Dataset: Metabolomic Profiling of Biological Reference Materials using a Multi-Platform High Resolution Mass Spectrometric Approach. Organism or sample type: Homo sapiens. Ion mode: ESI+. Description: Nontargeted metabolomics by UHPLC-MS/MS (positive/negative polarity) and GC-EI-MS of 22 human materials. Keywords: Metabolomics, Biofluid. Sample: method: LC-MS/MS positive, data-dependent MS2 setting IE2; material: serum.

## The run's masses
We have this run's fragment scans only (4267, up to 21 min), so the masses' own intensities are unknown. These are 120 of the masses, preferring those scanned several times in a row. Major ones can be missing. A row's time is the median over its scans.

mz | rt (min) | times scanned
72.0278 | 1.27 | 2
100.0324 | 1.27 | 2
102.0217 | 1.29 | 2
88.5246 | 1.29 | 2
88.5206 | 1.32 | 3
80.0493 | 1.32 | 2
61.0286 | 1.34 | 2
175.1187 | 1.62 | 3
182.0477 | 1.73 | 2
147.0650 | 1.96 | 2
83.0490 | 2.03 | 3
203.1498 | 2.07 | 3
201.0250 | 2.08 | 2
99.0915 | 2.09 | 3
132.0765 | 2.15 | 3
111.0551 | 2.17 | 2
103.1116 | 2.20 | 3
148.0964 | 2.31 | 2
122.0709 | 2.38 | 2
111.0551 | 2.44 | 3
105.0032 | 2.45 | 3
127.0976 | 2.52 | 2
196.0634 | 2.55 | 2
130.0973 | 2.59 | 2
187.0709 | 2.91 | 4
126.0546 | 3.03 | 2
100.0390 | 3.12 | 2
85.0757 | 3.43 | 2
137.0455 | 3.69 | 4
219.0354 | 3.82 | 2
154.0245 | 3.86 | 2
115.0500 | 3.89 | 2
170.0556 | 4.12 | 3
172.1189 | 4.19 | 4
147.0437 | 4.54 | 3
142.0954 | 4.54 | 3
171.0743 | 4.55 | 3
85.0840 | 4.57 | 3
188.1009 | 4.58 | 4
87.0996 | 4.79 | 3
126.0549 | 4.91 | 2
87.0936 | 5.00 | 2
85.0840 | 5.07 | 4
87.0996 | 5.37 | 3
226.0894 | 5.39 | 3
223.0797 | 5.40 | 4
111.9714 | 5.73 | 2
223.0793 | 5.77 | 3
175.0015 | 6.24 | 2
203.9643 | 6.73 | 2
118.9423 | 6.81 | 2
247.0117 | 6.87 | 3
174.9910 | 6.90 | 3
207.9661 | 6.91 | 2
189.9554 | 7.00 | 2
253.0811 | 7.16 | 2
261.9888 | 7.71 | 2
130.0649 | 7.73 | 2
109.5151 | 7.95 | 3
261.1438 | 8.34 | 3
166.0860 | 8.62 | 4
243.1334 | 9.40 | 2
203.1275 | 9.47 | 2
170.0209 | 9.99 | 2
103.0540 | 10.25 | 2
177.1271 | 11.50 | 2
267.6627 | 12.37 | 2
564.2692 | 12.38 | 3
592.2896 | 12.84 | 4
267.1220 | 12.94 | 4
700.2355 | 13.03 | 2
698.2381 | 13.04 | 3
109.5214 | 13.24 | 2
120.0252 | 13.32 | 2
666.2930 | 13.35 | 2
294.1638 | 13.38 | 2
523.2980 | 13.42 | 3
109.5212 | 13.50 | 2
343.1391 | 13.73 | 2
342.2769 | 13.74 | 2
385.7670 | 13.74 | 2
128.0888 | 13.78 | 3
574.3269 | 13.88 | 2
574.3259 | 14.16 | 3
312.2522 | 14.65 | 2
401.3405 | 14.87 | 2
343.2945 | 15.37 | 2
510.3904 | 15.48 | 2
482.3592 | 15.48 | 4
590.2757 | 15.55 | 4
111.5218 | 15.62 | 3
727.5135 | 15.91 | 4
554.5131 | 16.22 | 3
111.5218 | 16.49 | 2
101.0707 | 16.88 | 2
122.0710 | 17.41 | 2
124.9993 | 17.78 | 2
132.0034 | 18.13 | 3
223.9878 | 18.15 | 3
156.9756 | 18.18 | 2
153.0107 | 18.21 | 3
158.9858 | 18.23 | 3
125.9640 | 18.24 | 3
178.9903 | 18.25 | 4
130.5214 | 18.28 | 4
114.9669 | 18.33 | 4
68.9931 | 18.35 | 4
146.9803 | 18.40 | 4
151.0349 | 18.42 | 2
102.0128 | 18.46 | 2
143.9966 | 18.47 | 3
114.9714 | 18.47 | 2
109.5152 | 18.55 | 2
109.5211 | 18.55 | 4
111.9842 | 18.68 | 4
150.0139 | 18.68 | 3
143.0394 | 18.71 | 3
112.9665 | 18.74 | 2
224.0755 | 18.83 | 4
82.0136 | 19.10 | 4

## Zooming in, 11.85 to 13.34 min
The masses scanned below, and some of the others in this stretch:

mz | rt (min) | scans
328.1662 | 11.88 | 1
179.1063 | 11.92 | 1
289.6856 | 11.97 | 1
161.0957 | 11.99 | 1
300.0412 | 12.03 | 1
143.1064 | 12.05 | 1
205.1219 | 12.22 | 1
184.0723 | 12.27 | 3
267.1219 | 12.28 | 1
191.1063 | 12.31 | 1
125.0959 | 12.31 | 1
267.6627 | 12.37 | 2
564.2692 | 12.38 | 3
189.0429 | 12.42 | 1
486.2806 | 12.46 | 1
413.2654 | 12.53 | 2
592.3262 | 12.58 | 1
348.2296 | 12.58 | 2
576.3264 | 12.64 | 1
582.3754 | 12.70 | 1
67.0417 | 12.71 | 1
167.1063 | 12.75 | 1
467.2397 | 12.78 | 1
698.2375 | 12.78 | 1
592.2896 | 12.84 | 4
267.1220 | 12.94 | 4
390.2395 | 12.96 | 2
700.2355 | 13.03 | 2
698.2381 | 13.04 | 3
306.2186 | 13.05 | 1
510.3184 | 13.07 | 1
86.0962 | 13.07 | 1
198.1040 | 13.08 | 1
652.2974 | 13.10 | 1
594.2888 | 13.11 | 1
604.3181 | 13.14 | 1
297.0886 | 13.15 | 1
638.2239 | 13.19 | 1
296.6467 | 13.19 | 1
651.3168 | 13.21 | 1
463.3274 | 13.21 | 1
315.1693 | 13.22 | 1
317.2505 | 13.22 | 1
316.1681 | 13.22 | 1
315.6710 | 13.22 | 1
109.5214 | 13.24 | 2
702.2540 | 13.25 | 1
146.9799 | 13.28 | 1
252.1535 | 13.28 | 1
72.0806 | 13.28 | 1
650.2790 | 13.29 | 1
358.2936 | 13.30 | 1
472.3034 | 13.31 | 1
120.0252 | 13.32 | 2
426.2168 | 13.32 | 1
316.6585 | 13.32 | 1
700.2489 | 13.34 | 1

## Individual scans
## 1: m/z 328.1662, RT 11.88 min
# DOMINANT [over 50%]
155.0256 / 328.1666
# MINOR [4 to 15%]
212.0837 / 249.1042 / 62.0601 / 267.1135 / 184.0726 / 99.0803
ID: By mass alone: 62.0601 C2H8NO+. Formula candidates: C17H27ClNO3+, score 0.09.

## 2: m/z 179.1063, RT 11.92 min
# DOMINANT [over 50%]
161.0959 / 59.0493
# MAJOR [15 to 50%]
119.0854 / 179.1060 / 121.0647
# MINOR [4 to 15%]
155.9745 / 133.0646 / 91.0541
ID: C11H15O2+; most likely C11H14O2 as [M+H]+. No structure assigned. Confidence 0.96.
Structure candidates for C11H14O2 [M+H]+, most likely first: 1-[4-(2-hydroxypropan-2-yl)phenyl]ethanone, CC(=O)c1ccc(C(C)(C)O)cc1 0.31 | 1-[3-(2-hydroxypropan-2-yl)phenyl]ethanone, CC(=O)c1cccc(C(C)(C)O)c1 0.08 | not listed 0.61
Annotated peaks: 59.0493 C3H7O+ (loss of C8H8O) | 91.0541 C7H7+ (loss of C4H8O2) | 119.0854 C9H11+ (loss of C2H4O2) | 121.0647 C8H9O+ (loss of C3H6O) | 133.0646 C9H9O+ (loss of C2H6O) | 161.0959 C11H13O+ (loss of H2O) | 179.1060 C11H15O2+ precursor

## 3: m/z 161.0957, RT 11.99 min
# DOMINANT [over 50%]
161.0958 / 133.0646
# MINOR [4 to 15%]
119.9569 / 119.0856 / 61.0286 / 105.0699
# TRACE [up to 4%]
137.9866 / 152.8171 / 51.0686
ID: Comes out with scan 2, and together they fit one molecule, C11H14O2, as [M+H]+ there and [M+H-H2O]+ here. So this ion is probably C11H13O+.
Structure candidates for C11H14O2 [M+H-H2O]+, most likely first: Ethyl 3-phenylpropionate, CCOC(=O)CCc1ccccc1 0.15 | 1-[4-(1-hydroxypropyl)phenyl]ethanone, CCC(O)c1ccc(C(C)=O)cc1 0.05 | 3-(4-ethylphenyl)propanoic Acid, CCc1ccc(CCC(=O)O)cc1 0.03 | not listed 0.77
Annotated peaks: 105.0699 C8H9+ (loss of C3H4O) | 119.0856 C9H11+ (loss of C2H2O) | 133.0646 C9H9O+ (loss of C2H4) | 161.0958 C11H13O+ precursor

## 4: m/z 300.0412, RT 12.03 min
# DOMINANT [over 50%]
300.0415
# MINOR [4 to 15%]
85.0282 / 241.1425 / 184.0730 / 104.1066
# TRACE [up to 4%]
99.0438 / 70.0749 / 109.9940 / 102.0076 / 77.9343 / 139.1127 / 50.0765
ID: By mass alone: 99.0438 C5H7O2+, 85.0282 C4H5O2+.

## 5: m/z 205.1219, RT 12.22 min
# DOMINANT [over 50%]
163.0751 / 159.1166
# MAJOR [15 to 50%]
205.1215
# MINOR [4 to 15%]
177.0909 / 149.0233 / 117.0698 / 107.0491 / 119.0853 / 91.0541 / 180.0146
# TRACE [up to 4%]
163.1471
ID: Composition C13H17O2+; not identified further. Confidence 1.00.
Annotated peaks: 91.0541 C7H7+ (loss of C6H10O2) | 107.0491 C7H7O+ (loss of C6H10O) | 117.0698 C9H9+ (loss of C4H8O2) | 119.0853 C9H11+ (loss of C4H6O2) | 159.1166 C12H15+ (loss of CH2O2) | 163.0751 C10H11O2+ (loss of C3H6) | 177.0909 C11H13O2+ (loss of C2H4) | 205.1215 C13H17O2+ precursor

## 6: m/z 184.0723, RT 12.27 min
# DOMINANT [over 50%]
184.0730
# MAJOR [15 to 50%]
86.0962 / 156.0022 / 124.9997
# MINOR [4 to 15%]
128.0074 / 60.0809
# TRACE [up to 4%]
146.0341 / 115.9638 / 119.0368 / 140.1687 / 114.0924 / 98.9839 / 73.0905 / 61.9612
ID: Composition C5H15NO4P+; not identified further. Confidence 0.92.
Annotated peaks: 60.0809 C3H10N+ (loss of C2H5O4P) | 86.0962 C5H12N+ (loss of H3PO4) | 124.9997 C2H6O4P+ (loss of C3H9N) | 184.0730 C5H15NO4P+ precursor

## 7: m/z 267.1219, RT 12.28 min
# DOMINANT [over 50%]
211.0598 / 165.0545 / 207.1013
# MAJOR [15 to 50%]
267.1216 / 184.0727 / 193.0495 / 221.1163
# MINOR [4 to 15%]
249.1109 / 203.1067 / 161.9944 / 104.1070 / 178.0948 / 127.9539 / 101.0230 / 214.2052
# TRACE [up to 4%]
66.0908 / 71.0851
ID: Ion C14H19O5+; neutral C14H18O5, RDBE 6; structure open.
Annotated peaks: 101.0230 C4H5O3+ (loss of C10H14O2) | 165.0545 C9H9O3+ (loss of C5H10O2) | 193.0495 C10H9O4+ (loss of C4H10O) | 203.1067 C13H15O2+ (loss of CH2O2 + H2O) | 207.1013 C12H15O3+ (loss of C2H4O2) | 211.0598 C10H11O5+ (loss of C4H8) | 221.1163 C13H17O3+ (loss of CH2O2) | 249.1109 C14H17O4+ (loss of H2O) | 267.1216 C14H19O5+ precursor

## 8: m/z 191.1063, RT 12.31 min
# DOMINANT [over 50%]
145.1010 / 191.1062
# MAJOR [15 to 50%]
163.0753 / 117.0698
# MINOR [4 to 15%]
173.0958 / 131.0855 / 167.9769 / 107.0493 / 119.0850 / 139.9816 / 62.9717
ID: Composition C12H15O2+; not identified further. Confidence 1.00.
Annotated peaks: 107.0493 C7H7O+ (loss of C5H8O) | 117.0698 C9H9+ (loss of C3H6O2) | 119.0850 C9H11+ (loss of C3H4O2) | 131.0855 C10H11+ (loss of C2H4O2) | 145.1010 C11H13+ (loss of CH2O2) | 163.0753 C10H11O2+ (loss of C2H4) | 173.0958 C12H13O+ (loss of H2O) | 191.1062 C12H15O2+ precursor

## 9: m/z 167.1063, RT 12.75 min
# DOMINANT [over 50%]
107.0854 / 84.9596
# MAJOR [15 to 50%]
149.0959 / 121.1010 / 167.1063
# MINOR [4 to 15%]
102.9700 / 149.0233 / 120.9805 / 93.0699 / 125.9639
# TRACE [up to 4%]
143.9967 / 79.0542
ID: Composition C10H15O2+; not identified further. Confidence 1.00.
Annotated peaks: 93.0699 C7H9+ (loss of C3H6O2) | 107.0854 C8H11+ (loss of C2H4O2) | 121.1010 C9H13+ (loss of CH2O2) | 149.0959 C10H13O+ (loss of H2O) | 167.1063 C10H15O2+ precursor

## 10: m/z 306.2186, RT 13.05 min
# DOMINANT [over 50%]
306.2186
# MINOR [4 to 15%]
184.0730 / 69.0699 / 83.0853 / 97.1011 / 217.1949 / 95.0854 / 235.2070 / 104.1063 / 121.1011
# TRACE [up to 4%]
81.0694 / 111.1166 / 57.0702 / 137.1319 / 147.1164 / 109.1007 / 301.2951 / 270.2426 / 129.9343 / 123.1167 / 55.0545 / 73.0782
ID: Mass differences fit HCl to 270.2426. By mass alone: 147.1164 C11H15+, 137.1319 C10H17+, 123.1167 C9H15+, 121.1011 C9H13+, 111.1166 C8H15+, 109.1007 C8H13+, 104.1063 C5H14NO+, 97.1011 C7H13+, 95.0854 C7H11+, 83.0853 C6H11+, 81.0694 C6H9+, 69.0699 C5H9+, 57.0702 C4H9+, 55.0545 C4H7+.

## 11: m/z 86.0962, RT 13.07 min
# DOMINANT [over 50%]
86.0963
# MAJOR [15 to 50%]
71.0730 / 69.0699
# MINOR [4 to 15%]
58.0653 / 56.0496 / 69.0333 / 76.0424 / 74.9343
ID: Composition C5H12N+; not identified further. Possibly formed in the source. Confidence 0.94.
Annotated peaks: 56.0496 C3H6N+ (loss of C2H6) | 58.0653 C3H8N+ (loss of C2H4) | 69.0699 C5H9+ (loss of NH3) | 86.0963 C5H12N+ precursor

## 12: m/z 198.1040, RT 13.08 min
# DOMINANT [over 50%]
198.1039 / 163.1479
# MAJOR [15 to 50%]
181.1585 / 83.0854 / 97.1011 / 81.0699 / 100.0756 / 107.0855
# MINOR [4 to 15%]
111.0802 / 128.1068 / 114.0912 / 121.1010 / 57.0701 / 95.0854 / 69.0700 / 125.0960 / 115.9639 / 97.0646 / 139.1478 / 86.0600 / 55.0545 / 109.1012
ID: By mass alone: 121.1010 C9H13+, 109.1012 C8H13+, 107.0855 C8H11+, 97.1011 C7H13+, 95.0854 C7H11+, 83.0854 C6H11+, 81.0699 C6H9+, 69.0700 C5H9+, 57.0701 C4H9+, 55.0545 C4H7+.

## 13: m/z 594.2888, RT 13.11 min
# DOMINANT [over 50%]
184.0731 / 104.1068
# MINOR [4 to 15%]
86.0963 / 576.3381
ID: By mass alone: 104.1068 C5H14NO+, 86.0963 C5H12N+.

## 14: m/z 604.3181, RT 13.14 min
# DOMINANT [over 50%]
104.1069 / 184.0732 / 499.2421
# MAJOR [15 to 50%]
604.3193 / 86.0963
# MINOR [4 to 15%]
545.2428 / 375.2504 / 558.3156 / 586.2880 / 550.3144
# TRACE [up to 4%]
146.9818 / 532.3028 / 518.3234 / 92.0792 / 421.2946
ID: By mass alone: 104.1069 C5H14NO+, 86.0963 C5H12N+.

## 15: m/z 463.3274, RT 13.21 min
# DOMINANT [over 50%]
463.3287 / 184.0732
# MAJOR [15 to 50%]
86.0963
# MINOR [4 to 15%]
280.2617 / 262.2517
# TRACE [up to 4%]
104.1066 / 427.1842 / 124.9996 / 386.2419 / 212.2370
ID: By mass alone: 104.1066 C5H14NO+, 86.0963 C5H12N+.

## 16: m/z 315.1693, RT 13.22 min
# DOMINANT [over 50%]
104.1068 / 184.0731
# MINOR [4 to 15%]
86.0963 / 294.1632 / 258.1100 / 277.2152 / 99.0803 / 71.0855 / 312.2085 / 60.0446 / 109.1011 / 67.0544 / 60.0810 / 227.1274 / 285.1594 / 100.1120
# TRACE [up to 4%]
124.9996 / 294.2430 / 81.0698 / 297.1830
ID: By mass alone: 109.1011 C8H13+, 104.1068 C5H14NO+, 99.0803 C6H11O+, 86.0963 C5H12N+, 71.0855 C5H11+, 67.0544 C5H7+, 60.0810 C3H10N+, 60.0446 C2H6NO+.

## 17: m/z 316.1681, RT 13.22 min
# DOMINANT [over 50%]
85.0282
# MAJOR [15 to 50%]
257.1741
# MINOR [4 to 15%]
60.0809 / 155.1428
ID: By mass alone: 155.1428 C10H19O+, 85.0282 C4H5O2+, 60.0809 C3H10N+. Formula candidates: C14H26N3O3S+, score 0.35.

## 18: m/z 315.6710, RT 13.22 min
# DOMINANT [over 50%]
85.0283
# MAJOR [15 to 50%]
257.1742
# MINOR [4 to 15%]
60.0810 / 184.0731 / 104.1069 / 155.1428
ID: By mass alone: 104.1069 C5H14NO+, 85.0283 C4H5O2+, 60.0810 C3H10N+.

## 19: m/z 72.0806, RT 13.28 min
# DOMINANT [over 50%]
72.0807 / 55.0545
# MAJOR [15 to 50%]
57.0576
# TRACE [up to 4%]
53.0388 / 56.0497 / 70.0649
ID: Composition C4H10N+; not identified further. Confidence 1.00.
Annotated peaks: 55.0545 C4H7+ (loss of NH3) | 56.0497 C3H6N+ (loss of CH4) | 72.0807 C4H10N+ precursor

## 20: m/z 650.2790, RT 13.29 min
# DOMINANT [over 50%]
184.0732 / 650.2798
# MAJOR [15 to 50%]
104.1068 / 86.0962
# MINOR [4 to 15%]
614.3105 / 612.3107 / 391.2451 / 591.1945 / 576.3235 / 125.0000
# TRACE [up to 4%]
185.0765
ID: By mass alone: 104.1068 C5H14NO+, 86.0962 C5H12N+.

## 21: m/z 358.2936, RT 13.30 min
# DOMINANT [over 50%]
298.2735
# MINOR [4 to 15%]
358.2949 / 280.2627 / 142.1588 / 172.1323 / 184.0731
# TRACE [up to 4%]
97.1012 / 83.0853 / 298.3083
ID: Composition C20H40NO4+; not identified further. Confidence 0.99.
Annotated peaks: 142.1588 C9H20N+ | 172.1323 C9H18NO2+ (loss of C11H22O2) | 280.2627 C18H34NO+ (loss of C2H6O3) | 298.2735 C18H36NO2+ (loss of C2H4O2) | 358.2949 C20H40NO4+ precursor

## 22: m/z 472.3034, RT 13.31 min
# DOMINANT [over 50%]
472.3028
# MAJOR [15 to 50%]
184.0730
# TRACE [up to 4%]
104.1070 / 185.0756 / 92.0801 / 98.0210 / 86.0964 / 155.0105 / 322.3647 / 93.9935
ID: By mass alone: 104.1070 C5H14NO+, 86.0964 C5H12N+.

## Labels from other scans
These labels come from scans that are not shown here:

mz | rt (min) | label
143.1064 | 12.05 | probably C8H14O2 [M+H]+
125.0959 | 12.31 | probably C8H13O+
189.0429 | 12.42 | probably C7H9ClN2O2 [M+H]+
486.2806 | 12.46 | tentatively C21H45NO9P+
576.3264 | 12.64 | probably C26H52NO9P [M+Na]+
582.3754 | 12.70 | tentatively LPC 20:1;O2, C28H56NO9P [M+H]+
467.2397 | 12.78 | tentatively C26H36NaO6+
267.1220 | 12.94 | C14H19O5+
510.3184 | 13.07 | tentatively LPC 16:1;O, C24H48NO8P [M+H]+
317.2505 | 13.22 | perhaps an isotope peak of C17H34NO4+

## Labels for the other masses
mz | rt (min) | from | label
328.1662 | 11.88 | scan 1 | unlabelled
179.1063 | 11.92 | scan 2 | probably C11H14O2 [M+H]+
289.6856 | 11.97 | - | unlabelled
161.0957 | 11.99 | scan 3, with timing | probably [M+H-H2O]+ of the molecule that gives 179.1063 (C11H14O2)
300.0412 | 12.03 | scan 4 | unlabelled
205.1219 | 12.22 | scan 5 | C13H17O2+
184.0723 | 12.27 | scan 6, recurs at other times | C5H15NO4P+ (perhaps background, or a peak's tail)
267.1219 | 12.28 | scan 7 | C14H19O5+
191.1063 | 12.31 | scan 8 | C12H15O2+
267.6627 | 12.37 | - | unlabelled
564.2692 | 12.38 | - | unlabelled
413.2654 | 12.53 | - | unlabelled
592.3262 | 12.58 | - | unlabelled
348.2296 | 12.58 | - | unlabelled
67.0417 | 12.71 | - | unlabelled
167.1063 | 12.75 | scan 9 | C10H15O2+
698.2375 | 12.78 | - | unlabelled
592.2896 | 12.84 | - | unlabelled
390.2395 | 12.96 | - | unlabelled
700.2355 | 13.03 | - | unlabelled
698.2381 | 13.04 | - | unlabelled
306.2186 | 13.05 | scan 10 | unlabelled
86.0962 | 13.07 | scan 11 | probably C5H12N+
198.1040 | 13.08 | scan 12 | unlabelled
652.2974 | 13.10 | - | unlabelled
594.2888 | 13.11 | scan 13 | unlabelled
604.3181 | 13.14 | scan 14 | unlabelled
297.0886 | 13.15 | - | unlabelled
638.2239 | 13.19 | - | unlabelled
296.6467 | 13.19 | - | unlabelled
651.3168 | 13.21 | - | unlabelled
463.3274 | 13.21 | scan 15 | unlabelled
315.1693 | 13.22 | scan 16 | unlabelled
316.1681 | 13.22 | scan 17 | unlabelled
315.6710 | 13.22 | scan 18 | unlabelled
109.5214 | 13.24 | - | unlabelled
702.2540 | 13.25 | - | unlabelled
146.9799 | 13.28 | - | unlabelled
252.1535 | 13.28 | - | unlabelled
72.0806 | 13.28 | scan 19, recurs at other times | C4H10N+ (perhaps background, or a peak's tail)
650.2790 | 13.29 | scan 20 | unlabelled
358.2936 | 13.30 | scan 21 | C20H40NO4+
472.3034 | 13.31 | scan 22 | unlabelled
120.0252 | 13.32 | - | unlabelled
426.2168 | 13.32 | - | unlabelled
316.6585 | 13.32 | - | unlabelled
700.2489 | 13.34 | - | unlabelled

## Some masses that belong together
- At 11.92 min, 2 masses probably come from one molecule, C11H14O2: 179.1063 [M+H]+ and 161.0957 [M+H-H2O]+.